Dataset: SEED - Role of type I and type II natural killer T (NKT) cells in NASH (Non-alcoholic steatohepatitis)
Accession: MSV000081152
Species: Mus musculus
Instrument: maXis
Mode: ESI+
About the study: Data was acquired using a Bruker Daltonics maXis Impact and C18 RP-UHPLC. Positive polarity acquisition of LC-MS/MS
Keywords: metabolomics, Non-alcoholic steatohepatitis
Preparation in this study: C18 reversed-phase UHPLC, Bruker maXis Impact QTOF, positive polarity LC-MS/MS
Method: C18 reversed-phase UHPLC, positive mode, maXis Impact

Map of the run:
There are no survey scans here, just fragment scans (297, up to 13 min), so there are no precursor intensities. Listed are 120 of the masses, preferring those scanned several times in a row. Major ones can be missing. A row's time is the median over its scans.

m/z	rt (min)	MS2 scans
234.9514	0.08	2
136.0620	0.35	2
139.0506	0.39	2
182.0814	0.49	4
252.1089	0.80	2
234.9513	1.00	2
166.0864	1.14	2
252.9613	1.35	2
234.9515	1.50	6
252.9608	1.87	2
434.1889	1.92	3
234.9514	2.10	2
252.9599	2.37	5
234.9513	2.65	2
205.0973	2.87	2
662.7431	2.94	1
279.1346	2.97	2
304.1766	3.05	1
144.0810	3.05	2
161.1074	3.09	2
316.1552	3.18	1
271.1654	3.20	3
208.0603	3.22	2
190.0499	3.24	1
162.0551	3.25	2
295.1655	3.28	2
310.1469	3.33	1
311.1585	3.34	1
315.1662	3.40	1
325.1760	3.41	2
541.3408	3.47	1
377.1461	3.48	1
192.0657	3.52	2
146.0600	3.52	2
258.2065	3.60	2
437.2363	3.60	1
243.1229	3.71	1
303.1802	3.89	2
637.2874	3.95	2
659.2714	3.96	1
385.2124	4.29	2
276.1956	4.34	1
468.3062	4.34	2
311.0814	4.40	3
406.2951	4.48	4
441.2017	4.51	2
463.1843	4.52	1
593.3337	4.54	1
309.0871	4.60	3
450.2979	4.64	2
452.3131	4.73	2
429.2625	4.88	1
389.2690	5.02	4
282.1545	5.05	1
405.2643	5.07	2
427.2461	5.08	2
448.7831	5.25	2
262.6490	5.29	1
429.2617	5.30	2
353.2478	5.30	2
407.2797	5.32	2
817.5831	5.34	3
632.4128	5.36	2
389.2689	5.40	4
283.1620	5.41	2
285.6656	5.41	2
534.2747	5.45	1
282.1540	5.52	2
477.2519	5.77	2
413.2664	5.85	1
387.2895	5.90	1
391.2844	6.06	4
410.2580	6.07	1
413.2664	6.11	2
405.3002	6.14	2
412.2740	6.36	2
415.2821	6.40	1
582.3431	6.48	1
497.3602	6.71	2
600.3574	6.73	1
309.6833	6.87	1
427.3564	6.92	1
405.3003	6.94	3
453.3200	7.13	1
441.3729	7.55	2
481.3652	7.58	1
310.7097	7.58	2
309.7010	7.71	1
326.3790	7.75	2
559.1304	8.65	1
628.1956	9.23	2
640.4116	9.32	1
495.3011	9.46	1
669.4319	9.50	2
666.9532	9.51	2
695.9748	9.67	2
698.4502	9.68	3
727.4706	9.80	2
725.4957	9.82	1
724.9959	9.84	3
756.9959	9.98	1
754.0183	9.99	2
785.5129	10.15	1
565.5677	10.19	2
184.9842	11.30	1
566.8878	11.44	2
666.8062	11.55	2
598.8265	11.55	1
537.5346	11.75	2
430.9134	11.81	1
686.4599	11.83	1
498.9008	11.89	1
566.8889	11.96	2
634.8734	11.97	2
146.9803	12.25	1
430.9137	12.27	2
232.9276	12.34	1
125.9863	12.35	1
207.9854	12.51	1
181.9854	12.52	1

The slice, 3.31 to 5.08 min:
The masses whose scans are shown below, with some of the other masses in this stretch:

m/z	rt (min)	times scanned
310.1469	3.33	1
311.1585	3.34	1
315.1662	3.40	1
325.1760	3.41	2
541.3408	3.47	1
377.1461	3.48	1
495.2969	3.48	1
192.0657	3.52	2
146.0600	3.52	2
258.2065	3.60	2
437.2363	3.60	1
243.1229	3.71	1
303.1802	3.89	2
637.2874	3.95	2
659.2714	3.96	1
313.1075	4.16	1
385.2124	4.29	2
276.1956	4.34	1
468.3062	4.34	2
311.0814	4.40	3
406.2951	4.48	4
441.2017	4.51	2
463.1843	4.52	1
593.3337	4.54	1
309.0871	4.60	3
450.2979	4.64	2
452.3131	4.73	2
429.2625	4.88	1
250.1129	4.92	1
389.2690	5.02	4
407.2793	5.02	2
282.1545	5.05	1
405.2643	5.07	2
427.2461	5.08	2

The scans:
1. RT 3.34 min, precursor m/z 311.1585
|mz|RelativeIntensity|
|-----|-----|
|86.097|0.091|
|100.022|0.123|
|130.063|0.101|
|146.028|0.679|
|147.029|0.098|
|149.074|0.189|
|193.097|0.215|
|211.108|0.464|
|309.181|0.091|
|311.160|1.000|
By mass alone: 86.097 C5H12N+.

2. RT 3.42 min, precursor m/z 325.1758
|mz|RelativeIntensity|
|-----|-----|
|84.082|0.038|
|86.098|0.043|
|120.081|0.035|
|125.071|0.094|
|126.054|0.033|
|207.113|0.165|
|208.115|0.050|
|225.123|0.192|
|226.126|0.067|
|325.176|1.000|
Ion formula probably C16H25N2O5+. A better scan would help confirm this. (p = 0.71).
Annotated peaks: 120.081 C8H10N+ | 125.071 C6H9N2O+ | 207.113 C11H15N2O2+ | 225.123 C11H17N2O3+ | 325.176 C16H25N2O5+ (precursor)

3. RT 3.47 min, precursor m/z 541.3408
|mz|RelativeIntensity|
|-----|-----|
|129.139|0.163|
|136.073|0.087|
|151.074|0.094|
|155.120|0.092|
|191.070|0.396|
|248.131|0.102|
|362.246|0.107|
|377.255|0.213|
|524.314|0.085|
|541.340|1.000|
Ion formula probably C30H45N4O5+. (p = 0.75).
Annotated peaks: 129.139 C7H17N2+ | 151.074 C7H9N3O+• | 191.070 C11H11O3+ | 248.131 C17H16N2+• | 377.255 C20H33N4O3+ | 524.314 C30H42N3O5+ (loss of NH3) | 541.340 C30H45N4O5+ (precursor)

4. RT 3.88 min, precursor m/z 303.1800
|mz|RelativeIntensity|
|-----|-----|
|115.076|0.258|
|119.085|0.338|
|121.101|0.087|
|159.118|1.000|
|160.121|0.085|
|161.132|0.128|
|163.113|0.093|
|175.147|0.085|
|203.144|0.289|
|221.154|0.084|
C15H27O6+; most likely C15H26O6 as [M+H]+. No structure assigned. (p = 0.70).
Annotated peaks: 115.076 C6H11O2+ | 119.085 C9H11+ | 121.101 C9H13+ | 159.118 C12H15+ | 161.132 C12H17+ | 163.113 C11H15O+ | 203.144 C14H19O+ | 221.154 C14H21O2+

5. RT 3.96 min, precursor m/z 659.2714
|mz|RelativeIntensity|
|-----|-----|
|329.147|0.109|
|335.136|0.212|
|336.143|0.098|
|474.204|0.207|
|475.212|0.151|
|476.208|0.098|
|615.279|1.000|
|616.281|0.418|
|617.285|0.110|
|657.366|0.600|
C33H40N4NaO9+; most likely C33H40N4O9 as [M+Na]+. No structure assigned. Another ion of the same compound would help confirm this. (p = 0.84).
Annotated peaks: 329.147 C16H22N2NaO4+ | 336.143 C15H23NNaO6+ | 476.208 C28H30NO6+ | 615.279 C32H40N4NaO7+ (loss of CO2)

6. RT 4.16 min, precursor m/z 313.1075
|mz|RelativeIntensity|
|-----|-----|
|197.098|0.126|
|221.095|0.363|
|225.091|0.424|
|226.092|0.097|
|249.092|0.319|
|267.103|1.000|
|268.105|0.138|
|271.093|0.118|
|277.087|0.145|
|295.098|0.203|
C18H17O5+; most likely C18H16O5 as [M+H]+. No structure assigned.

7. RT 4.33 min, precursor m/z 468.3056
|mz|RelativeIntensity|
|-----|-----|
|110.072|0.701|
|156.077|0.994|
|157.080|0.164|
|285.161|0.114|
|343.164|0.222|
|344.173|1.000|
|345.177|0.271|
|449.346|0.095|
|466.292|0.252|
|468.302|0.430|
Ion formula probably C24H42N3O6+. A better scan would help confirm this.

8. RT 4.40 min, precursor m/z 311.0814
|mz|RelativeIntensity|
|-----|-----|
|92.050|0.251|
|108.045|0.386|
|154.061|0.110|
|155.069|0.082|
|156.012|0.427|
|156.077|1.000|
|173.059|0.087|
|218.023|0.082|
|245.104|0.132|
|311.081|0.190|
Likely Sulfadimethoxine, COc1cc(NS(=O)(=O)c2ccc(N)cc2)nc(OC)n1 (C12H14N4O4S, [M+H]+). (p = 0.79). Class: Benzene and substituted derivatives.
Structure candidates for C12H14N4O4S [M+H]+, most likely first: Sulfadimethoxine, COc1cc(NS(=O)(=O)c2ccc(N)cc2)nc(OC)n1 79% | sulphamoprine, COc1cc(OC)nc(NS(=O)(=O)c2ccc(N)cc2)n1 9% | Sulfadoxine, COc1ncnc(NS(=O)(=O)c2ccc(N)cc2)c1OC 5% | not listed 7%
Annotated peaks: 92.050 C6H6N+ (piece *c1ccc(N)cc1) | 108.045 C6H6NO+ | 154.061 C6H8N3O2+ (piece *Nc1cc(OC)nc(OC)n1) | 156.012 C6H6NO2S+ (piece *S(=O)(=O)c1ccc(N)cc1) | 156.077 C6H10N3O2+ (piece *Nc1cc(OC)nc(OC)n1) | 218.023 C6H8N3O4S+ (piece *S(=O)(=O)Nc1cc(OC)nc(OC)n1) | 245.104 C12H13N4O2+ (loss of H2O2S) | 311.081 C12H15N4O4S+ (precursor)

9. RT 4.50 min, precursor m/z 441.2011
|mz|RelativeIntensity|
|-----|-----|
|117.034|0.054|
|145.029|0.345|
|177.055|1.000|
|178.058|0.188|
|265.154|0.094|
Level 2: Diferuloyl putrescine | C24H28N2O6 | [M+H]+ | C(=O)(C=Cc1ccc(O)c(OC)c1)NCCCCNC(=O)C=Cc1ccc(O)c(OC)c1 No standard was run, so an isomer is possible. (Phenols).
Annotated peaks: 117.034 C8H5O+ | 145.029 C9H5O2+ | 177.055 C10H9O3+ feruloyl acylium

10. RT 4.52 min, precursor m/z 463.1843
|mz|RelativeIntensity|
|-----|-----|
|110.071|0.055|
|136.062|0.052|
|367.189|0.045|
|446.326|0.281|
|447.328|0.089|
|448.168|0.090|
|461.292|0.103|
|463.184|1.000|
Comes out with scan 9, and the two masses fit one molecule, C24H28N2O6, as [M+H]+ there and [M+Na]+ here. So this ion is probably C24H28N2NaO6+.

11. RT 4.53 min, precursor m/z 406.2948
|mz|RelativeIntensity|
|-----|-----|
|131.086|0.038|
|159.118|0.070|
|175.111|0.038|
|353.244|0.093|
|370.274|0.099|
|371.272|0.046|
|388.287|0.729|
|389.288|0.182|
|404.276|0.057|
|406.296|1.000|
The ion is C24H40NO4+. A better scan would help confirm this.

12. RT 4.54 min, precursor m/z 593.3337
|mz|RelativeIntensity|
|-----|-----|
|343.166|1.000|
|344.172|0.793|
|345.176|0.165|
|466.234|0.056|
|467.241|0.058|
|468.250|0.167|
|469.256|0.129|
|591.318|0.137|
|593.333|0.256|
C33H45N4O6+; most likely C33H44N4O6 as [M+H]+. No structure assigned. (p = 0.88). Class: Tetrapyrroles and derivatives.
Structure candidates for C33H44N4O6 [M+H]+, most likely first: CCC1=C(C)C(=O)NC1CC1=NC(=Cc2[nH]c(CC3NC(=O)C(CC)C3C)c(C)c2CCC(=O)O)C(CCC(=O)O)=C1C (in silico) 12% | CCC=C(C)C(Cc1[nH]c(C=C2N=C(CC3NC(=O)C(C)=C3CC)C(C)=C2CCC(=O)O)c(CCC(=O)O)c1C)NC=O 4% | not listed 84%
Annotated peaks: 343.166 C19H23N2O4+ | 466.234 C26H32N3O5+ | 468.250 C26H34N3O5+ | 469.256 C26H35N3O5+• | 593.333 C33H45N4O6+ (precursor)

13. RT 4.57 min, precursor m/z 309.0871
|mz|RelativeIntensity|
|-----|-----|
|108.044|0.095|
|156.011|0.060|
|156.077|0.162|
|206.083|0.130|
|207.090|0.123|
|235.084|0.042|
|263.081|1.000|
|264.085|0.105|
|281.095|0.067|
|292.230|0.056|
Likely Flazin, O=C(O)c1cc2c([nH]c3ccccc32)c(-c2ccc(CO)o2)n1 (C17H12N2O4, [M+H]+). (p = 0.80). Class: Harmala alkaloids.
Structure candidates for C17H12N2O4 [M+H]+, most likely first: Flazin, O=C(O)c1cc2c([nH]c3ccccc32)c(-c2ccc(CO)o2)n1 80% | not listed 20%
Annotated peaks: 108.044 C6H6NO+ | 263.081 C16H11N2O2+ (loss of CH2O2)

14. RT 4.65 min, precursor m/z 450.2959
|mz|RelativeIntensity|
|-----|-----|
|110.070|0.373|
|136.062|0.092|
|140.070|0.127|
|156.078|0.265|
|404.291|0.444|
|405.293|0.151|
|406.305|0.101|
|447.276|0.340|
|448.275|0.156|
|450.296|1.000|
C24H40N3O5+; most likely C24H39N3O5 as [M+H]+. No structure assigned. (p = 0.80). Class: Carboxylic acids and derivatives. A better scan would help confirm this.
Annotated peaks: 110.070 C5H8N3+ | 136.062 C7H8N2O+• | 140.070 C7H10NO2+ | 156.078 C6H10N3O2+ | 404.291 C23H38N3O3+ (loss of CH2O2) | 450.296 C24H40N3O5+ (precursor)

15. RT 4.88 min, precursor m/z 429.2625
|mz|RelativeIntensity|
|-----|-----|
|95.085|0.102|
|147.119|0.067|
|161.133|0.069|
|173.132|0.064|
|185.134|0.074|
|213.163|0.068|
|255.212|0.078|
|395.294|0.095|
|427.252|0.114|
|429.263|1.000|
Ion formula probably C24H38NaO5+. A better scan would help confirm this.

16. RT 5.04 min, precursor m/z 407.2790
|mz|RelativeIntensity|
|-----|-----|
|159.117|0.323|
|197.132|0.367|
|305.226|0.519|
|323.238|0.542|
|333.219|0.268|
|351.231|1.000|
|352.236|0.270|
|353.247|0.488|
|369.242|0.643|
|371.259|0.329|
The ion is C24H39O5+. (p = 1.00). Class: Steroids and steroid derivatives.
Annotated peaks: 159.117 C12H15+ | 197.132 C15H17+ | 305.226 C23H29+ | 323.238 C23H31O+ | 353.247 C24H33O2+ (loss of 3 H2O) | 371.259 C24H35O3+ (loss of 2 H2O)

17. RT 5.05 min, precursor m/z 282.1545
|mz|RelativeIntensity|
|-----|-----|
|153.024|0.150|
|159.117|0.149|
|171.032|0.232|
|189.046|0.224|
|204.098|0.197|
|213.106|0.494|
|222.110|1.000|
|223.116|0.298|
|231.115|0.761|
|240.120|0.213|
No confident match or formula.

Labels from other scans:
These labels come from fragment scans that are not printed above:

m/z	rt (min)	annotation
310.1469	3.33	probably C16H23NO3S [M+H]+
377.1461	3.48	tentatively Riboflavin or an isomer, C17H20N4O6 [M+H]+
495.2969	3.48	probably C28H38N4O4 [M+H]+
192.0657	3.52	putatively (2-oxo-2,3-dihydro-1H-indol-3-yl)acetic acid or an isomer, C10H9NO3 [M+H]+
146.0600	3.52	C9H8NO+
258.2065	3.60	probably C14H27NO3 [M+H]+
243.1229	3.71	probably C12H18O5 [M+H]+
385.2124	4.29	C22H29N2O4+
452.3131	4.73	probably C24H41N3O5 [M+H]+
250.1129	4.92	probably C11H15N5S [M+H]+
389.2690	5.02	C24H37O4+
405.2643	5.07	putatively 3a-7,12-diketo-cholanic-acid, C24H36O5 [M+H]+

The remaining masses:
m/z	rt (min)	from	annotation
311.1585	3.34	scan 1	unknown
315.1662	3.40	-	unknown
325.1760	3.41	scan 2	tentatively C16H25N2O5+
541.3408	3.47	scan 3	tentatively C30H45N4O5+
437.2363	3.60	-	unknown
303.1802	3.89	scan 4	probably C15H26O6 [M+H]+
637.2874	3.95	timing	probably [M+H]+ of the molecule that gives 659.2714 (C33H40N4O9)
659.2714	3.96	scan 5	probably C33H40N4O9 [M+Na]+
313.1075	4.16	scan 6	probably C18H16O5 [M+H]+
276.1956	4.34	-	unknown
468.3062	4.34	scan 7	tentatively C24H42N3O6+
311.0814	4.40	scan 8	likely Sulfadimethoxine, C12H14N4O4S [M+H]+, often an added standard
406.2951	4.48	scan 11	probably C24H40NO4+
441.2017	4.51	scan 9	putatively Diferuloyl putrescine, C24H28N2O6 [M+H]+
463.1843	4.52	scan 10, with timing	probably [M+Na]+ of the molecule that gives 441.2017 (putatively Diferuloyl putrescine)
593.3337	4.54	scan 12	probably C33H44N4O6 [M+H]+
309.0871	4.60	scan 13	likely Flazin, C17H12N2O4 [M+H]+
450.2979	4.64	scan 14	probably C24H39N3O5 [M+H]+
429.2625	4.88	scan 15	tentatively C24H38NaO5+
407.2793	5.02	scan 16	C24H39O5+
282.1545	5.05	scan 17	unknown
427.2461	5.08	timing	probably [M+Na]+ of the molecule that gives 405.2643 (putatively 3a-7,12-diketo-cholanic-acid)

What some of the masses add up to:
- At 3.96 min, 2 masses probably come from one molecule, C33H40N4O9: 659.2714 [M+Na]+ and 637.2874 [M+H]+.
- At 4.51 min, 2 masses probably come from one molecule, putatively Diferuloyl putrescine (C24H28N2O6): 441.2017 [M+H]+ and 463.1843 [M+Na]+.
- At 5.07 min, 2 masses probably come from one molecule, putatively 3a-7,12-diketo-cholanic-acid (C24H36O5): 405.2643 [M+H]+ and 427.2461 [M+Na]+.